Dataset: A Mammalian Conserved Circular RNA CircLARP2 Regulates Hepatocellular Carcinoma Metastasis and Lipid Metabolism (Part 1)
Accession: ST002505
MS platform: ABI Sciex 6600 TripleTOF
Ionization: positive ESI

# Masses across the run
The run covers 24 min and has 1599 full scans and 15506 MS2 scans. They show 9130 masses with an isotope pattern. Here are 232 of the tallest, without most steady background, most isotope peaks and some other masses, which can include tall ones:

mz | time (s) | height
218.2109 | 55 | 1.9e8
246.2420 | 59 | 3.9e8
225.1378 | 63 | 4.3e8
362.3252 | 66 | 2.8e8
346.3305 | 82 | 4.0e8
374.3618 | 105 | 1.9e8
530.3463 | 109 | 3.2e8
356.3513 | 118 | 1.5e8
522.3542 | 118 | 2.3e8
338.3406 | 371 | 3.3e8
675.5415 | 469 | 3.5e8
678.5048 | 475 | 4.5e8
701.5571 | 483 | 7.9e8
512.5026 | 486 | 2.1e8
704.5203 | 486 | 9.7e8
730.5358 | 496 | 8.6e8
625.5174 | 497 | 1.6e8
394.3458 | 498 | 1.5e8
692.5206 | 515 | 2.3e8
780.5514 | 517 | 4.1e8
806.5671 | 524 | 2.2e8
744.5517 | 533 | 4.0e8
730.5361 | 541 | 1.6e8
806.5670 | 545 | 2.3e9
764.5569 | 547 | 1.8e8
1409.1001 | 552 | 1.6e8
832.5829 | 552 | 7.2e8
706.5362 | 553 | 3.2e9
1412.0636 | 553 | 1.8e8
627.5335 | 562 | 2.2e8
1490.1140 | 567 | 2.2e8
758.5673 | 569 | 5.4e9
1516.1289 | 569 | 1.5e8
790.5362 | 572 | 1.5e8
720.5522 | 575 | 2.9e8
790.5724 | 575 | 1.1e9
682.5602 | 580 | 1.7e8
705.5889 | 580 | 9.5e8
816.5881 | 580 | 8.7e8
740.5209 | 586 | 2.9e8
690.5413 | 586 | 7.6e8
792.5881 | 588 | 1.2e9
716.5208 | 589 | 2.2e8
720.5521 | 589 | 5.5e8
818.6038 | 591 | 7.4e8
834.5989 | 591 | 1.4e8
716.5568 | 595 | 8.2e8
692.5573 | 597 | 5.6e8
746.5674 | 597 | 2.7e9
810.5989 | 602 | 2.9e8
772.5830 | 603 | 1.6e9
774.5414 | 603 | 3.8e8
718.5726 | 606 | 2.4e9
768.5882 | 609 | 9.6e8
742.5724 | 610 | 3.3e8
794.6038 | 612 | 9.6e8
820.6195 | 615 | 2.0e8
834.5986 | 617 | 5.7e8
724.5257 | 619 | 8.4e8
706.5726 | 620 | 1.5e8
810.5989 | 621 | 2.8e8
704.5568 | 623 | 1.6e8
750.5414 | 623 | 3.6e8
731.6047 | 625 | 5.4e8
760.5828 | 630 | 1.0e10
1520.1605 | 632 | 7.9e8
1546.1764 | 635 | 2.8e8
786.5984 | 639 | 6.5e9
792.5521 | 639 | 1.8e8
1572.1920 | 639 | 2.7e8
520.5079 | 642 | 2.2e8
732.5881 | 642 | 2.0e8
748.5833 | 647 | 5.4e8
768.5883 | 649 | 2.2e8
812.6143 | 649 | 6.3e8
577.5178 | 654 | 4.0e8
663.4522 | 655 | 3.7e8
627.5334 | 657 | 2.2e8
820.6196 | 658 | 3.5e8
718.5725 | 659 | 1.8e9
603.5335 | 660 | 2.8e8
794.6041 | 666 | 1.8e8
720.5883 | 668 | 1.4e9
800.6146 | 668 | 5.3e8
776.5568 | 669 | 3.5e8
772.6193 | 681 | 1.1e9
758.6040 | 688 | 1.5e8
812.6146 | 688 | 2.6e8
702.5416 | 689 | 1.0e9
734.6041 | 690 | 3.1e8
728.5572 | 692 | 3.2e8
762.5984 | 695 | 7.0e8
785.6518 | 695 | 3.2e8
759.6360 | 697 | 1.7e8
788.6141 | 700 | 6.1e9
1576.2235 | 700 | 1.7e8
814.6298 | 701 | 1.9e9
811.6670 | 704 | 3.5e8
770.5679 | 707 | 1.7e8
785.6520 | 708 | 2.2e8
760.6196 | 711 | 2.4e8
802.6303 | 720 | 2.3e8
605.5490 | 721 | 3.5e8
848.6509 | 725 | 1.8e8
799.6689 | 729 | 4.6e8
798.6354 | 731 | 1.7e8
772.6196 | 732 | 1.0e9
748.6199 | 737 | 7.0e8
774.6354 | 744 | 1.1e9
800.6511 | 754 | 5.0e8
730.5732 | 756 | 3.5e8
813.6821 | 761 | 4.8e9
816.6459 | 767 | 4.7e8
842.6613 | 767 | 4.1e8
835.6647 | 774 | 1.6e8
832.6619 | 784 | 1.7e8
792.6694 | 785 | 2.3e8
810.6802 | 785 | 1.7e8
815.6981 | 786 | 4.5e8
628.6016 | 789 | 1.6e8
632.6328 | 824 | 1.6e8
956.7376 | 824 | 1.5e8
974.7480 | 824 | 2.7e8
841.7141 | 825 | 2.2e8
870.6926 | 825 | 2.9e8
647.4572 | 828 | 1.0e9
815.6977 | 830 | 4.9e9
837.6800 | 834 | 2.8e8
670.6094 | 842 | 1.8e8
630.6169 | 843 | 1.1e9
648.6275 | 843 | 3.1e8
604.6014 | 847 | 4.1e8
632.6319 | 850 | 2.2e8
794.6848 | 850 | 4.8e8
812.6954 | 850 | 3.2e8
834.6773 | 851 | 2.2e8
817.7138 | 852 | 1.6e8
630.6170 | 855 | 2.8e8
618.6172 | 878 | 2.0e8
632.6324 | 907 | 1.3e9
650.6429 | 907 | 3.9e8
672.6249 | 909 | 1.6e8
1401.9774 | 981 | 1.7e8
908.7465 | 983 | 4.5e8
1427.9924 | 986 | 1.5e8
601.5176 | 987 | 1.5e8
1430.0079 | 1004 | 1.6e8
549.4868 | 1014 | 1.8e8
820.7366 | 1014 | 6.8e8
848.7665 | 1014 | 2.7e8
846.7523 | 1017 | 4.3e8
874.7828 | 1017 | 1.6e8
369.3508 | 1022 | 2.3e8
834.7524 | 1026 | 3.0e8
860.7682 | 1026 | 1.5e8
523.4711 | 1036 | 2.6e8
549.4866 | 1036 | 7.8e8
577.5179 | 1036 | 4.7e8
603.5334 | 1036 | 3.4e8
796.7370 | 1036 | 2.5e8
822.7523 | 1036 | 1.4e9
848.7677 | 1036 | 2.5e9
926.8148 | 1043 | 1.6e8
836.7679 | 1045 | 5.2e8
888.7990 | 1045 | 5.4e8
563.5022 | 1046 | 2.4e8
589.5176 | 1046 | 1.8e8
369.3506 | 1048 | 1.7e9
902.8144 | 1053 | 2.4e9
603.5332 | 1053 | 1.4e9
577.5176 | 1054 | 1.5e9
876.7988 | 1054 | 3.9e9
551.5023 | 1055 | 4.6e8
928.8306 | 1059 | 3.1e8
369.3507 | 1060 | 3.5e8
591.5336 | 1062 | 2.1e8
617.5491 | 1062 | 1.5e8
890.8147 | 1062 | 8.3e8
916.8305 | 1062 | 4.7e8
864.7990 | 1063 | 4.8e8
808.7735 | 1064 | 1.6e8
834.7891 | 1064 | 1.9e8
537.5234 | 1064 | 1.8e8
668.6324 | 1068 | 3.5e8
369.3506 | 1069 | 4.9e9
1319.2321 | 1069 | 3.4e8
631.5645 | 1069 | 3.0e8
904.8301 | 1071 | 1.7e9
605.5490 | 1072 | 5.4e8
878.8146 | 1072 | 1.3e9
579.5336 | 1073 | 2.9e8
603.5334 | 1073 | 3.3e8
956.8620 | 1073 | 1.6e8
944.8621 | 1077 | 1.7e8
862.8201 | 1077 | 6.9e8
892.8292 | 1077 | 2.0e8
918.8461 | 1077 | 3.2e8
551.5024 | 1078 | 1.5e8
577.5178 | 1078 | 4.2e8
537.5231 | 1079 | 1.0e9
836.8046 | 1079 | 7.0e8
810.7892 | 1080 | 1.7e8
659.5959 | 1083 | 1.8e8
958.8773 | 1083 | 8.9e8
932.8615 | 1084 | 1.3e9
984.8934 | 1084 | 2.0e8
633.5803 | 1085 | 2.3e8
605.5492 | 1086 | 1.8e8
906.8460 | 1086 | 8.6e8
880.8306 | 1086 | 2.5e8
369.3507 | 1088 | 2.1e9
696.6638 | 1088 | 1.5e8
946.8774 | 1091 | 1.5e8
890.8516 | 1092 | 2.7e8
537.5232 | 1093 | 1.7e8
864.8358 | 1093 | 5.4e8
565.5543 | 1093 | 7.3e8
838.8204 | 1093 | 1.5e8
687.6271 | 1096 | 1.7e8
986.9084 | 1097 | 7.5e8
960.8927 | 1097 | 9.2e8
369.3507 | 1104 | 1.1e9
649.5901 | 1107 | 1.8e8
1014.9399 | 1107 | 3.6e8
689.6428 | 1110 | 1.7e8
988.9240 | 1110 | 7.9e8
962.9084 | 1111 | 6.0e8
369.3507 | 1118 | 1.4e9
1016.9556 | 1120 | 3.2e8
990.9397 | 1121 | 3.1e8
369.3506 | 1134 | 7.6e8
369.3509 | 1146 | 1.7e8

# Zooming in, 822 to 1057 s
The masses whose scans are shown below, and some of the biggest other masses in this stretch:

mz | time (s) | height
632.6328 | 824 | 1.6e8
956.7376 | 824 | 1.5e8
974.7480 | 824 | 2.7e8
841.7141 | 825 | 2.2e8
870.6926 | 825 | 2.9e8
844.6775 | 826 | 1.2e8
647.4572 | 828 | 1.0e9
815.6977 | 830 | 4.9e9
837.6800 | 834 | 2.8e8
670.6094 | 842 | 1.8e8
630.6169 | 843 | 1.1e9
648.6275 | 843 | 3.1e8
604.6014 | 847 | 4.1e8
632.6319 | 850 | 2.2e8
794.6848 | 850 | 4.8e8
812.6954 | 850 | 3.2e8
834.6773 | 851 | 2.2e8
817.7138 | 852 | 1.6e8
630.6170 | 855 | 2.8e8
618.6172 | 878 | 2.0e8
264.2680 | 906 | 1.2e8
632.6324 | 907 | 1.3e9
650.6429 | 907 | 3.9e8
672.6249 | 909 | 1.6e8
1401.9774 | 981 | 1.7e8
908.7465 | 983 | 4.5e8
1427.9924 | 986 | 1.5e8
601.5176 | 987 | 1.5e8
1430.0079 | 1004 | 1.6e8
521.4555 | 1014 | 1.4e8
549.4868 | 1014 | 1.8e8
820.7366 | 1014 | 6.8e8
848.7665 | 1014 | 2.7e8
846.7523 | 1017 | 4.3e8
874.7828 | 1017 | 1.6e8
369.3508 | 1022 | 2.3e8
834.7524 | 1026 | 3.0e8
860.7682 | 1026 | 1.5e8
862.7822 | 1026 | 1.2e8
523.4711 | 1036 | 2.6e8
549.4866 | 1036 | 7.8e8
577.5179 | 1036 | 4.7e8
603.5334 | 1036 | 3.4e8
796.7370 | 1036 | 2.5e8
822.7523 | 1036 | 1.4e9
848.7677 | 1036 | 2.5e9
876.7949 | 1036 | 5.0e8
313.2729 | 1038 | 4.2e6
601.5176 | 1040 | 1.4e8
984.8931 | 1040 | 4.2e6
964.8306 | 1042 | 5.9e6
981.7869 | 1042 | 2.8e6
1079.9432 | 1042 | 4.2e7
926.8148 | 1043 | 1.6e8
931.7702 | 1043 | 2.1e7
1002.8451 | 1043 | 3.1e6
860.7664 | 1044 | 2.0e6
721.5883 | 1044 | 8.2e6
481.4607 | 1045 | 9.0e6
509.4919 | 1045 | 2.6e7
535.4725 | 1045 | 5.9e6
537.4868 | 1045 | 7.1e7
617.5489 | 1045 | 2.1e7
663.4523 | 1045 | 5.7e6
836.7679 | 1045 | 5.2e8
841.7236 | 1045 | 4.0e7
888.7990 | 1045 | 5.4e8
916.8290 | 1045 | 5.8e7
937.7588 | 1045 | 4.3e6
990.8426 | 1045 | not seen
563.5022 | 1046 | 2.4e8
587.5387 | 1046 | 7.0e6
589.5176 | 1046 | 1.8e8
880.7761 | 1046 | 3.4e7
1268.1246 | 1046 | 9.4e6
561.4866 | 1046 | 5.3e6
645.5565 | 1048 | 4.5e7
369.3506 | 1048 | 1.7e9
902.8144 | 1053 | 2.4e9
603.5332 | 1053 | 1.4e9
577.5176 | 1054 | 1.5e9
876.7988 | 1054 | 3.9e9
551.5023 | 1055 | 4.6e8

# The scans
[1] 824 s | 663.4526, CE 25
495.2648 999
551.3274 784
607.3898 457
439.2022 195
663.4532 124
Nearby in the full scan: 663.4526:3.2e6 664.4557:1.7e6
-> Neutral formula C42H63O4P ([M+H]+); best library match Tris(2,4-di-tert-butylphenyl)phosphate, SMILES CC(C)(C)c1ccc(OP(=O)(Oc2ccc(C(C)(C)C)cc2C(C)(C)C)Oc2ccc(C(C)(C)C)cc2C(C)(C)C)c(C(C)(C)C)c1.
Annotated peaks:
439.2022 = C26H32O4P+
495.2648 = C30H40O4P+
551.3274 = C34H48O4P+
607.3898 = C38H56O4P+
663.4532 = precursor

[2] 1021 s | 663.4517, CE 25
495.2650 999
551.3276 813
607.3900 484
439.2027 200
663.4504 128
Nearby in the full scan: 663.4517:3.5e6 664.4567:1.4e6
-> Neutral formula C42H63O4P ([M+H]+); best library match Tris(2,4-di-tert-butylphenyl)phosphate, SMILES CC(C)(C)c1ccc(OP(=O)(Oc2ccc(C(C)(C)C)cc2C(C)(C)C)Oc2ccc(C(C)(C)C)cc2C(C)(C)C)c(C(C)(C)C)c1.
Annotated peaks:
439.2027 = C26H32O4P+
495.2650 = C30H40O4P+
551.3276 = C34H48O4P+
607.3900 = C38H56O4P+
663.4504 = precursor

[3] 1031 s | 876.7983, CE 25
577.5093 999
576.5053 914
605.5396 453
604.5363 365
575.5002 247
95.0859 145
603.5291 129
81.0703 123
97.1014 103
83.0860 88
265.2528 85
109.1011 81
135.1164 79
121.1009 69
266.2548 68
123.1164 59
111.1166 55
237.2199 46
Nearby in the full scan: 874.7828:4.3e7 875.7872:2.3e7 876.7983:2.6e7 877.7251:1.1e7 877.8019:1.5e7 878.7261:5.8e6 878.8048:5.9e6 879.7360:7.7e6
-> By mass alone: 135.1164 C10H15+, 123.1164 C9H15+, 121.1009 C9H13+, 111.1166 C8H15+, 109.1011 C8H13+, 97.1014 C7H13+, 95.0859 C7H11+, 83.0860 C6H11+, 81.0703 C6H9+. No confident formula. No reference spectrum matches.

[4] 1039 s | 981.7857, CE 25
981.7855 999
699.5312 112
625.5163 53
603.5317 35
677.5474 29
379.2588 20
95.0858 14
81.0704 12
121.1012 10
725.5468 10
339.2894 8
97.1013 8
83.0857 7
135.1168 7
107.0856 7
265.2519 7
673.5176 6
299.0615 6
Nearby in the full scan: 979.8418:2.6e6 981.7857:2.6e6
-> Ion formula probably C63H106NaO6+.
Annotated peaks:
81.0704 = C6H9+
83.0857 = C6H11+
95.0858 = C7H11+
97.1013 = C7H13+
107.0856 = C8H11+
121.1012 = C9H13+
135.1168 = C10H15+
265.2519 = C18H33O+
339.2894 = C21H39O3+
603.5317 = C37H72NaO4+
625.5163 = C39H70NaO4+
677.5474 = C43H74NaO4+
699.5312 = C45H72NaO4+
725.5468 = C47H74NaO4+
981.7855 = precursor

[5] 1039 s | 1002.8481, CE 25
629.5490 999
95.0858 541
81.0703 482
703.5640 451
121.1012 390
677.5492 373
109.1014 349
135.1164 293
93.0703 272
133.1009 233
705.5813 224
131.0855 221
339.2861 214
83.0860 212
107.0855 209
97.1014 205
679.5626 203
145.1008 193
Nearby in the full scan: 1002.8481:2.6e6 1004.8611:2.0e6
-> Lipid: TG 62:9 (C65H108O6, [M+NH4]+).
Annotated peaks:
81.0703 = C6H9+
83.0860 = C6H11+
93.0703 = C7H9+
95.0858 = C7H11+
97.1014 = C7H13+
107.0855 = C8H11+
109.1014 = C8H13+
121.1012 = C9H13+
131.0855 = C10H11+
133.1009 = C10H13+
135.1164 = C10H15+
145.1008 = C11H13+
629.5490 = C41H73O4+
677.5492 = C45H73O4+
705.5813 = C47H77O4+

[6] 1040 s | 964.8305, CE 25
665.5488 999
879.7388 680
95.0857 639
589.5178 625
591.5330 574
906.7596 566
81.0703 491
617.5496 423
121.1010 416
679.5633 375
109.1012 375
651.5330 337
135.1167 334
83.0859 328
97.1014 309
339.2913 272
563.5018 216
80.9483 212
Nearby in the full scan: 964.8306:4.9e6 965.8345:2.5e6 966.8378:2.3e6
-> Composition C62H110NO6+; not identified further. Class: Glycerolipids.
Annotated peaks:
81.0703 = C6H9+
83.0859 = C6H11+
95.0857 = C7H11+
97.1014 = C7H13+
109.1012 = C8H13+
121.1010 = C9H13+
135.1167 = C10H15+
339.2913 = C24H37N+•
589.5178 = C38H69O4+
617.5496 = C40H73O4+
665.5488 = C44H73O4+

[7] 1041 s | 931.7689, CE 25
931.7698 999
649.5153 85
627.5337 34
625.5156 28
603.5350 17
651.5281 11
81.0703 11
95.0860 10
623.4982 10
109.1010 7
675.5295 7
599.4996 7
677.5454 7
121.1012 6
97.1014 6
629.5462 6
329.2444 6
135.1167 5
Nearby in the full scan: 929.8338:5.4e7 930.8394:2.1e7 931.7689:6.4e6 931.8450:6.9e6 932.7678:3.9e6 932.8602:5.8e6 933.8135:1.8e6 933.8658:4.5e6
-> Ion C59H104NaO6+, likely [M+Na]+ of C59H104O6; structure open.
Annotated peaks:
81.0703 = C6H9+
95.0860 = C7H11+
97.1014 = C7H13+
109.1010 = C8H13+
121.1012 = C9H13+
135.1167 = C10H15+
329.2444 = C20H34NaO2+
599.4996 = C37H68NaO4+
603.5350 = C39H71O4+
625.5156 = C39H70NaO4+
649.5153 = C41H70NaO4+
931.7698 = precursor

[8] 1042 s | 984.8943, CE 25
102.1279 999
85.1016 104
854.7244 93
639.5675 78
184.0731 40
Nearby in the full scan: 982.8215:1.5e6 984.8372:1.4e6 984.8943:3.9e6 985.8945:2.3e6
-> Composition C63H118NO6+; not identified further.
Annotated peaks:
85.1016 = C6H13+

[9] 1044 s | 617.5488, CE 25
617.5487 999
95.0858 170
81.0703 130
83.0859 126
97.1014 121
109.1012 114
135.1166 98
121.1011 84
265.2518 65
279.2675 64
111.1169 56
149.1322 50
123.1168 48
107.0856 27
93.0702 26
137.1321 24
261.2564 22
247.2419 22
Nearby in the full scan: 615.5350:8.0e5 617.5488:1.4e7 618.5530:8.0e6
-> Ion formula probably C40H73O4+.
Annotated peaks:
81.0703 = C6H9+
83.0859 = C6H11+
93.0702 = C7H9+
95.0858 = C7H11+
97.1014 = C7H13+
107.0856 = C8H11+
109.1012 = C8H13+
111.1169 = C8H15+
121.1011 = C9H13+
123.1168 = C9H15+
135.1166 = C10H15+
137.1321 = C10H17+
149.1322 = C11H17+
247.2419 = C18H31+
265.2518 = C18H33O+
279.2675 = C19H35O+
617.5487 = precursor

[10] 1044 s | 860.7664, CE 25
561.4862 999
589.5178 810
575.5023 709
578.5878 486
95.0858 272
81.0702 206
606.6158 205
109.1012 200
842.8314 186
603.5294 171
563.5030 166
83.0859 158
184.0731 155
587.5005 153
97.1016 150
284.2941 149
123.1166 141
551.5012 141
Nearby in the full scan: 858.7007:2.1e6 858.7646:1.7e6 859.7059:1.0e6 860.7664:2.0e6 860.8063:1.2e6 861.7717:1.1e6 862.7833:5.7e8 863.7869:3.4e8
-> Composition C54H102NO6+; not identified further. Class: Glycerolipids.
Annotated peaks:
81.0702 = C6H9+
83.0859 = C6H11+
95.0858 = C7H11+
97.1016 = C7H13+
109.1012 = C8H13+
123.1166 = C9H15+
284.2941 = C18H38NO+
563.5030 = C36H67O4+
575.5023 = C37H67O4+
578.5878 = C38H76NO2+
589.5178 = C38H69O4+

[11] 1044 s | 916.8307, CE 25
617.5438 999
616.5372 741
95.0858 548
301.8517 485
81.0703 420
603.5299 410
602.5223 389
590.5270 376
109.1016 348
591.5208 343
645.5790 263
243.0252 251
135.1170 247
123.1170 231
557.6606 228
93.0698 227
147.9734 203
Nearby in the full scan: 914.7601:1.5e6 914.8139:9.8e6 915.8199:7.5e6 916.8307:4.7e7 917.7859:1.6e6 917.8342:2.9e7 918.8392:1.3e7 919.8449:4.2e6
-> Composition C58H110NO6+; not identified further.

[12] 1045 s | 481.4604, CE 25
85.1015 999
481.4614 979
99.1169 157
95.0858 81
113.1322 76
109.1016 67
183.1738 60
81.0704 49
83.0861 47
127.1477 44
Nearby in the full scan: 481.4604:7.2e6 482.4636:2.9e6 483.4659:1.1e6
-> Formula only (level 4): ion C31H61O3+; adduct uncertain.
Annotated peaks:
81.0704 = C6H9+
83.0861 = C6H11+
85.1015 = C6H13+
95.0858 = C7H11+
99.1169 = C7H15+
109.1016 = C8H13+
113.1322 = C8H17+
127.1477 = C9H19+
183.1738 = C12H23O+
481.4614 = precursor

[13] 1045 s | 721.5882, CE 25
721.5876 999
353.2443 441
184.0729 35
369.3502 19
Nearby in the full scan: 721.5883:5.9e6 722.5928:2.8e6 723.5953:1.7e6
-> A weak lead: CE 22:5, C49H78O2, [M+Na]+.
Annotated peaks:
353.2443 = C22H34NaO2+
721.5876 = precursor

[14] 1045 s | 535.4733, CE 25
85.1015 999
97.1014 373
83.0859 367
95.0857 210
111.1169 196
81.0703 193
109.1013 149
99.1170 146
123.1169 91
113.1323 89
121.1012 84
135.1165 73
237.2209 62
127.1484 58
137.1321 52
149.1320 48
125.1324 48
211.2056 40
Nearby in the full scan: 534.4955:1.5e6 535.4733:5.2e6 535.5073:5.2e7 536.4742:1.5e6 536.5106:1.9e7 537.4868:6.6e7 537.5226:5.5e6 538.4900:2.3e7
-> By mass alone: 137.1321 C10H17+, 135.1165 C10H15+, 127.1484 C9H19+, 123.1169 C9H15+, 121.1012 C9H13+, 113.1323 C8H17+, 111.1169 C8H15+, 109.1013 C8H13+, 99.1170 C7H15+, 97.1014 C7H13+, 95.0857 C7H11+, 85.1015 C6H13+, 83.0859 C6H11+, 81.0703 C6H9+. No confident formula. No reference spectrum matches. The spectrum may be mixed.

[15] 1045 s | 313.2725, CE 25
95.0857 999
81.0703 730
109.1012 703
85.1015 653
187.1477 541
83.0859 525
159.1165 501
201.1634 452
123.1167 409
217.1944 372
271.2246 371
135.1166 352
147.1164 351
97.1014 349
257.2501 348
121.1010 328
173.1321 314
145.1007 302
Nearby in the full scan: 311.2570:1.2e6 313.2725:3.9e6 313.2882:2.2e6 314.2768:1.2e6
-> Ranked ion formulas (unconfirmed): C19H37O3+, score 0.54. Assuming C19H37O3+: fragments: 217.1944 C16H25+, 159.1165 C12H15+, 147.1164 C11H15+, 145.1007 C11H13+, 135.1166 C10H15+, 123.1167 C9H15+, 121.1010 C9H13+, 109.1012 C8H13+, 97.1014 C7H13+, 95.0857 C7H11+, 85.1015 C6H13+, 83.0859 C6H11+, 81.0703 C6H9+. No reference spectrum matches.

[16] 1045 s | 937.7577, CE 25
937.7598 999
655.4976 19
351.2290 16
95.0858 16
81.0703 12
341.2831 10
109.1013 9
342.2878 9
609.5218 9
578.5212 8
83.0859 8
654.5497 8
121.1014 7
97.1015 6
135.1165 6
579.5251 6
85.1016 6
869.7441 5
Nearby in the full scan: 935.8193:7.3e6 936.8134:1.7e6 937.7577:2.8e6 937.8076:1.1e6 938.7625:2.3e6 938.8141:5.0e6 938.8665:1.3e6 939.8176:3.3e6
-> Ion formula probably C58H106KO6+. Another ion of the same compound would help confirm this.
Annotated peaks:
81.0703 = C6H9+
83.0859 = C6H11+
85.1016 = C6H13+
95.0858 = C7H11+
97.1015 = C7H13+
109.1013 = C8H13+
121.1014 = C9H13+
135.1165 = C10H15+
341.2831 = C24H37O+
351.2290 = C19H36KO3+
579.5251 = C39H72K+
609.5218 = C36H74KO4+
937.7598 = precursor

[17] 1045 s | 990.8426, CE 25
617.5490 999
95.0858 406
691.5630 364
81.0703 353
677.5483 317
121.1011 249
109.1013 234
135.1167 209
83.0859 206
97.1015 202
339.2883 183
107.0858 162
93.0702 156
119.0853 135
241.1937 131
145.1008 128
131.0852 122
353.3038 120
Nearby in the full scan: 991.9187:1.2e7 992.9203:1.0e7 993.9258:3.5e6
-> Composition C64H112NO6+; not identified further.
Annotated peaks:
81.0703 = C6H9+
83.0859 = C6H11+
93.0702 = C7H9+
95.0858 = C7H11+
97.1015 = C7H13+
107.0858 = C8H11+
109.1013 = C8H13+
119.0853 = C9H11+
121.1011 = C9H13+
131.0852 = C10H11+
135.1167 = C10H15+
145.1008 = C11H13+
617.5490 = C40H73O4+

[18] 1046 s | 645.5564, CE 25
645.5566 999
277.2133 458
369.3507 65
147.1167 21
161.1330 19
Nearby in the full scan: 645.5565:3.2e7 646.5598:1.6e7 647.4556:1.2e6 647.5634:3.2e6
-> A weak lead: CE 16:1, C43H74O2, [M+Na]+.
Annotated peaks:
147.1167 = C11H15+
161.1330 = C12H17+
277.2133 = C16H30NaO2+
369.3507 = C27H45+
645.5566 = precursor

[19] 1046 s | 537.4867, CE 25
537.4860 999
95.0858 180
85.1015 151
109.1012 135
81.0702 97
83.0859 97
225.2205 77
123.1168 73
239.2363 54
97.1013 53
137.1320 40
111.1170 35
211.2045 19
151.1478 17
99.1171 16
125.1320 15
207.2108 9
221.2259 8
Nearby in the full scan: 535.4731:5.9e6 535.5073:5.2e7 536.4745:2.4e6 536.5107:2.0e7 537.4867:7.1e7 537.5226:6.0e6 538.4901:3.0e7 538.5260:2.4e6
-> The ion is best explained as C34H65O4+.
Annotated peaks:
81.0702 = C6H9+
83.0859 = C6H11+
85.1015 = C6H13+
95.0858 = C7H11+
97.1013 = C7H13+
99.1171 = C7H15+
109.1012 = C8H13+
111.1170 = C8H15+
123.1168 = C9H15+
125.1320 = C9H17+
137.1320 = C10H17+
151.1478 = C11H19+
207.2108 = C15H27+
221.2259 = C16H29+
225.2205 = C15H29O+
239.2363 = C16H31O+
537.4860 = precursor

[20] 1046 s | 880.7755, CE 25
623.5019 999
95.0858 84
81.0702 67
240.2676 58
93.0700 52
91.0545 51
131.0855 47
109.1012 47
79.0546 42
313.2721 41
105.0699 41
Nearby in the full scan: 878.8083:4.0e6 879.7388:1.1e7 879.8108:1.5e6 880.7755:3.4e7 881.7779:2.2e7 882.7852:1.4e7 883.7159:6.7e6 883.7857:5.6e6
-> By mass alone: 95.0858 C7H11+, 93.0700 C7H9+, 91.0545 C7H7+, 81.0702 C6H9+. No confident formula. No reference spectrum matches.

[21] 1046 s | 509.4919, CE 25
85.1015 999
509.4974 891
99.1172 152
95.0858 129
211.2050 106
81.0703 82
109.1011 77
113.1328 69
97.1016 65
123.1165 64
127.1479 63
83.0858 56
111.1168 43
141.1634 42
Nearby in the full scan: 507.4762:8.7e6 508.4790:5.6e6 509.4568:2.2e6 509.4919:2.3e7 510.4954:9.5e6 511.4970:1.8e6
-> Ranked ion formulas (unconfirmed): C33H65O3+, score 0.89. Top candidate: [M+H]+ of C33H64O3. Assuming C33H65O3+: assigned product ions: 211.2050 C14H27O+, 141.1634 C10H21+, 127.1479 C9H19+, 123.1165 C9H15+, 113.1328 C8H17+, 111.1168 C8H15+, 109.1011 C8H13+, 99.1172 C7H15+, 97.1016 C7H13+, 95.0858 C7H11+, 85.1015 C6H13+, 83.0858 C6H11+, 81.0703 C6H9+. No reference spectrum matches.

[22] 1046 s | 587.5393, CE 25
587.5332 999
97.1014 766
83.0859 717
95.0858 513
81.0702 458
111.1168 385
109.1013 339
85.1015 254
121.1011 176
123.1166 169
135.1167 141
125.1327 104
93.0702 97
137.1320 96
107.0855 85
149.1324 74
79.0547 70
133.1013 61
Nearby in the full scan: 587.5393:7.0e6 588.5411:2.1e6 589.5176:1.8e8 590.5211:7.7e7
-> Ranked ion formulas (unconfirmed): C39H71O3+, score 0.90. Top candidate: [M+H]+ of C39H70O3. Assuming C39H71O3+: fragments: 149.1324 C11H17+, 137.1320 C10H17+, 135.1167 C10H15+, 133.1013 C10H13+, 125.1327 C9H17+, 123.1166 C9H15+, 121.1011 C9H13+, 111.1168 C8H15+, 109.1013 C8H13+, 107.0855 C8H11+, 97.1014 C7H13+, 95.0858 C7H11+, 93.0702 C7H9+, 85.1015 C6H13+, 83.0859 C6H11+, 81.0702 C6H9+, 79.0547 C6H7+. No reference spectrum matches.

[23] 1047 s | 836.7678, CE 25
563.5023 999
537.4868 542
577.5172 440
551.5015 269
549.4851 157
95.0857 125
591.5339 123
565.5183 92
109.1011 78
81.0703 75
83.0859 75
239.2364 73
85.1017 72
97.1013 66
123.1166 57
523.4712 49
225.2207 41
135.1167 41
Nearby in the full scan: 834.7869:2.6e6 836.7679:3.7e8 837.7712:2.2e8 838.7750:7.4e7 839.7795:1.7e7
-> triacylglycerol; TG 49:1; C52H98O6; [M+NH4]+.
Annotated peaks:
81.0703 = C6H9+
83.0859 = C6H11+
85.1017 = C6H13+
95.0857 = C7H11+
97.1013 = C7H13+
109.1011 = C8H13+
123.1166 = C9H15+
135.1167 = C10H15+
225.2207 = C15H29O+
239.2364 = C16H31O+
523.4712 = C33H63O4+
537.4868 = C34H65O4+
563.5023 = C36H67O4+
565.5183 = C36H69O4+
591.5339 = C38H71O4+

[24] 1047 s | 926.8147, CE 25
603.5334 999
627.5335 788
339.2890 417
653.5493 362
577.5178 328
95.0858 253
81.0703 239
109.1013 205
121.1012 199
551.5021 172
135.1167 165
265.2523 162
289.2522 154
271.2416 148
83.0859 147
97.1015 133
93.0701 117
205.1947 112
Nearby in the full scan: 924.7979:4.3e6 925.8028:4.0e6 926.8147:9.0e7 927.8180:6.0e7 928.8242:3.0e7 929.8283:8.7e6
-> Comes out with scan 7, and together they fit one molecule, C59H104O6, as [M+Na]+ there and [M+NH4]+ here. triacylglycerol; TG 56:5; C59H104O6; [M+NH4]+.
Annotated peaks:
81.0703 = C6H9+
83.0859 = C6H11+
93.0701 = C7H9+
95.0858 = C7H11+
97.1015 = C7H13+
109.1013 = C8H13+
121.1012 = C9H13+
135.1167 = C10H15+
205.1947 = C15H25+
265.2523 = C18H33O+
271.2416 = C20H31+
289.2522 = C20H33O+
339.2890 = C21H39O3+
551.5021 = C35H67O4+
577.5178 = C37H69O4+
603.5334 = C39H71O4+
627.5335 = C41H71O4+
653.5493 = C43H73O4+

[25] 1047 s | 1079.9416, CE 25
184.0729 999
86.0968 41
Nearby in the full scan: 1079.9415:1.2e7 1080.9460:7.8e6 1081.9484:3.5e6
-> Ion formula probably C65H128N2O7P+.
Annotated peaks:
86.0968 = C5H12N+
184.0729 = C5H15NO4P+

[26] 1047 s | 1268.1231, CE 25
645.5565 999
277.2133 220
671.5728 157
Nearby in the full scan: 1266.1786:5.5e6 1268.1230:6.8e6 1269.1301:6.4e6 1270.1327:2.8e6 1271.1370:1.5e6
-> Appears at about the same time as scan 18, and the two masses fit one molecule, C43H74O2, as [M+Na]+ there and [2M+Na]+ here. That would make the ion C86H148NaO4+.

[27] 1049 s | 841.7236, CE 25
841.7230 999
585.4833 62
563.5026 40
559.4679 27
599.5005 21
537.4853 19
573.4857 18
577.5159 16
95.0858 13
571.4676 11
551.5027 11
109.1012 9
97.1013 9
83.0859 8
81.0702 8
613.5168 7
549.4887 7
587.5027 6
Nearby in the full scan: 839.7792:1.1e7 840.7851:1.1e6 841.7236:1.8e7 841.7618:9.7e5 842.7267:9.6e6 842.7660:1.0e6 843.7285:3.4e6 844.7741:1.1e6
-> Comes out with scan 23, and the two masses fit one molecule, C52H98O6, as [M+NH4]+ there and [M+Na]+ here. The ion is then C52H98NaO6+.
Annotated peaks:
81.0702 = C6H9+
83.0859 = C6H11+
95.0858 = C7H11+
97.1013 = C7H13+
109.1012 = C8H13+
537.4853 = C32H66NaO4+
549.4887 = C35H65O4+
573.4857 = C35H66NaO4+
577.5159 = C35H70NaO4+
599.5005 = C37H68NaO4+
613.5168 = C38H70NaO4+
841.7230 = precursor

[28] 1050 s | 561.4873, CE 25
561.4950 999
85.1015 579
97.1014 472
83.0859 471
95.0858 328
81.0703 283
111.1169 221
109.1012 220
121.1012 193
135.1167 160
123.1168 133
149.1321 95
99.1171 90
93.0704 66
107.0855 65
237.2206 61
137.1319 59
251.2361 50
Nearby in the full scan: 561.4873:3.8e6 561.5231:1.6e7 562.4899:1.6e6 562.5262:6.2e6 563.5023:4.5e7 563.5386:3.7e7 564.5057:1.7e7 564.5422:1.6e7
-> C18H32O2, [2M+H]+: FA 18:2 or an isomer (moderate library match).
Annotated peaks:
81.0703 = C6H9+
83.0859 = C6H11+
85.1015 = C6H13+
93.0704 = C7H9+
95.0858 = C7H11+
97.1014 = C7H13+
107.0855 = C8H11+
109.1012 = C8H13+
111.1169 = C8H15+
121.1012 = C9H13+
123.1168 = C9H15+
135.1167 = C10H15+
137.1319 = C10H17+
149.1321 = C11H17+

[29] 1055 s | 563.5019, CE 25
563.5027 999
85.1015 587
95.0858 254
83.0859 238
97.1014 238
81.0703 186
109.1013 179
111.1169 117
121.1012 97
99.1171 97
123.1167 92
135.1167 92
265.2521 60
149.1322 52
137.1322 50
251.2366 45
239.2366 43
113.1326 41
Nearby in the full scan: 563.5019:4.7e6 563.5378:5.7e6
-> Elutes with scan 23, whose fragments include this mass, so it may be a piece broken off in the ion source. Without that clue: Ion C36H67O4+, likely [M+H-H2O]+ of C36H68O5; structure open.
Annotated peaks:
81.0703 = C6H9+
83.0859 = C6H11+
85.1015 = C6H13+
95.0858 = C7H11+
97.1014 = C7H13+
99.1171 = C7H15+
109.1013 = C8H13+
111.1169 = C8H15+
113.1326 = C8H17+
121.1012 = C9H13+
123.1167 = C9H15+
135.1167 = C10H15+
137.1322 = C10H17+
149.1322 = C11H17+
239.2366 = C16H31O+
251.2366 = C17H31O+
265.2521 = C18H33O+
563.5027 = precursor

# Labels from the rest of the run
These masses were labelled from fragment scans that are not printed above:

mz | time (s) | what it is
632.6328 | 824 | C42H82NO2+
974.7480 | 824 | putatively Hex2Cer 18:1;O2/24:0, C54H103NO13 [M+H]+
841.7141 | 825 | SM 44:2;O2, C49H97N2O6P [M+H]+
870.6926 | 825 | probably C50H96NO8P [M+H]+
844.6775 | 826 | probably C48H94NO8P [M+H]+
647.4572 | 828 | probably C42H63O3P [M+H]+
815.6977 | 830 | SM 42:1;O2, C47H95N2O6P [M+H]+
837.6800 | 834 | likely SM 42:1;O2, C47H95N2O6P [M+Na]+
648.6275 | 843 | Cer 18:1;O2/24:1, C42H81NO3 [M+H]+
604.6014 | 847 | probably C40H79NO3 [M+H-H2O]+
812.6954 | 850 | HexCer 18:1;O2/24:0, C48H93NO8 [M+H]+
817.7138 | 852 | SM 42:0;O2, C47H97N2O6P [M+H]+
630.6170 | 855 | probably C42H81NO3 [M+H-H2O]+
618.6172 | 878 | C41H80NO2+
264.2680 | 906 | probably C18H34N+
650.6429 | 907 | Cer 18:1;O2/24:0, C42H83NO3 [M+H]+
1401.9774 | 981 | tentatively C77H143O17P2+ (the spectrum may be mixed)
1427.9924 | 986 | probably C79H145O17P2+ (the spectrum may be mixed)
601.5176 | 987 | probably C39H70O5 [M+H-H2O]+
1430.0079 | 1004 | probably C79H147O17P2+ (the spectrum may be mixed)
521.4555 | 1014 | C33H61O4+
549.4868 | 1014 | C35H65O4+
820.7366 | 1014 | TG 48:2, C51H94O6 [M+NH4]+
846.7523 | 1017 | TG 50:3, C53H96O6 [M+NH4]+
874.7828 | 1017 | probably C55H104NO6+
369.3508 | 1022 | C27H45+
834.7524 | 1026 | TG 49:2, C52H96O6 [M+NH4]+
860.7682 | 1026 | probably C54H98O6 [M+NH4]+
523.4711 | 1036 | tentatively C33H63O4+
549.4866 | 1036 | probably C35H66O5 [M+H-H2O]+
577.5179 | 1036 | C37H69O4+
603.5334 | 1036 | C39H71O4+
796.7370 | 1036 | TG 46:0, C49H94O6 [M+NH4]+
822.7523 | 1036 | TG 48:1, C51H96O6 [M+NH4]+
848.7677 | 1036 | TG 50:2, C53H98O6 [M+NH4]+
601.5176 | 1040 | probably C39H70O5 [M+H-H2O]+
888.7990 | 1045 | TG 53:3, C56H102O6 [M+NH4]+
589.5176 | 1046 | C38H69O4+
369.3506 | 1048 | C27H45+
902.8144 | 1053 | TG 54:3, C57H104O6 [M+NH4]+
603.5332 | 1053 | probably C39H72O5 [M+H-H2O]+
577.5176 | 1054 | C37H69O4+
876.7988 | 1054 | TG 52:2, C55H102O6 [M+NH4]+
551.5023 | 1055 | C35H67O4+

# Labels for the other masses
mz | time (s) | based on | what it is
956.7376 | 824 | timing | probably [M+H-H2O]+ of the molecule that gives 974.7480 (putatively Hex2Cer 18:1;O2/24:0)
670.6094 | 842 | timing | probably [M+Na]+ of the molecule that gives 648.6275 (Cer 18:1;O2/24:1)
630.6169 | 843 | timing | probably [M+H-H2O]+ of the molecule that gives 648.6275 (Cer 18:1;O2/24:1)
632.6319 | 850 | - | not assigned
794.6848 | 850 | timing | probably [M+H-H2O]+ of the molecule that gives 812.6954 (HexCer 18:1;O2/24:0)
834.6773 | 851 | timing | probably [M+Na]+ of the molecule that gives 812.6954 (HexCer 18:1;O2/24:0)
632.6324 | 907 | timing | probably [M+H-H2O]+ of the molecule that gives 650.6429 (Cer 18:1;O2/24:0)
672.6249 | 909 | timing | probably [M+Na]+ of the molecule that gives 650.6429 (Cer 18:1;O2/24:0)
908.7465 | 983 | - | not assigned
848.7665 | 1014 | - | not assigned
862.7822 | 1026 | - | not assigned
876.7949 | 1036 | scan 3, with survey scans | probably an isotope peak of 874.7833
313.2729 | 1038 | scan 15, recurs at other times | not assigned (perhaps background, or a peak's tail)
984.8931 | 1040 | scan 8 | C63H118NO6+
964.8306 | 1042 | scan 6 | C62H110NO6+
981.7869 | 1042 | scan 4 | tentatively C63H106NaO6+
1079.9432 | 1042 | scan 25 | tentatively C65H128N2O7P+
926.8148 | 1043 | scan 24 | TG 56:5, C59H104O6 [M+NH4]+
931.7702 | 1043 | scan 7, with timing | probably [M+Na]+ of the molecule that gives 926.8148 (TG 56:5)
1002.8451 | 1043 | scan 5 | TG 62:9, C65H108O6 [M+NH4]+
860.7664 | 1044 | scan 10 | C54H102NO6+
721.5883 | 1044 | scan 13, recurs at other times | tentatively CE 22:5, C49H78O2 [M+Na]+ (perhaps background, or a peak's tail)
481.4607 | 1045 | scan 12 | C31H61O3+
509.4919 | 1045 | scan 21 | not assigned
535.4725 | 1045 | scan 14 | not assigned
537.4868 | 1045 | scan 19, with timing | C34H65O4+, probably an in-source fragment of the molecule that gives 836.7679 (TG 49:1)
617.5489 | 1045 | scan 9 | tentatively C40H73O4+
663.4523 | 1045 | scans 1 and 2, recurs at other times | putatively Tris(2,4-di-tert-butylphenyl)phosphate, C42H63O4P [M+H]+, usually a lab contaminant (perhaps background, or a peak's tail)
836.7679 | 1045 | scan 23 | TG 49:1, C52H98O6 [M+NH4]+
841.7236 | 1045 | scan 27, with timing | probably [M+Na]+ of the molecule that gives 836.7679 (TG 49:1)
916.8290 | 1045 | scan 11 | probably C58H110NO6+
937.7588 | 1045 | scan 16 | tentatively C58H106KO6+
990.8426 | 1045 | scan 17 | C64H112NO6+ (not in the survey scan, so doubtful)
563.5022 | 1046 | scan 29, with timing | C36H67O4+, probably an in-source fragment of the molecule that gives 836.7679 (TG 49:1)
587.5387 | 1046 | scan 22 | not assigned
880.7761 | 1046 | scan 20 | not assigned
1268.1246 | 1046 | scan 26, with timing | probably [2M+Na]+ of the molecule that gives 645.5565 (tentatively CE 16:1)
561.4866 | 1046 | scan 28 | tentatively FA 18:2 or an isomer, C18H32O2 [2M+H]+
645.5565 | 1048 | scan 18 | tentatively CE 16:1, C43H74O2 [M+Na]+

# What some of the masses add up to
- At 824 s, 2 masses probably come from one molecule, putatively Hex2Cer 18:1;O2/24:0 (C54H103NO13): 974.7480 [M+H]+ and 956.7376 [M+H-H2O]+.
- At 843 s, 3 masses probably come from one molecule, Cer 18:1;O2/24:1 (C42H81NO3): 648.6275 [M+H]+, 670.6094 [M+Na]+ and 630.6169 [M+H-H2O]+.
- At 850 s, 3 masses probably come from one molecule, HexCer 18:1;O2/24:0 (C48H93NO8): 812.6954 [M+H]+, 834.6773 [M+Na]+ and 794.6848 [M+H-H2O]+.
- At 907 s, 3 masses probably come from one molecule, Cer 18:1;O2/24:0 (C42H83NO3): 650.6429 [M+H]+, 672.6249 [M+Na]+ and 632.6324 [M+H-H2O]+.
- At 1043 s, 2 masses probably come from one molecule, TG 56:5 (C59H104O6): 926.8148 [M+NH4]+ and 931.7702 [M+Na]+.
- At 1045 s, 4 masses probably come from one molecule, TG 49:1 (C52H98O6): 836.7679 [M+NH4]+, 841.7236 [M+Na]+, 537.4868 fragment and 563.5022 fragment.
- At 1048 s, 2 masses probably come from one molecule, tentatively CE 16:1 (C43H74O2): 645.5565 [M+Na]+ and 1268.1246 [2M+Na]+.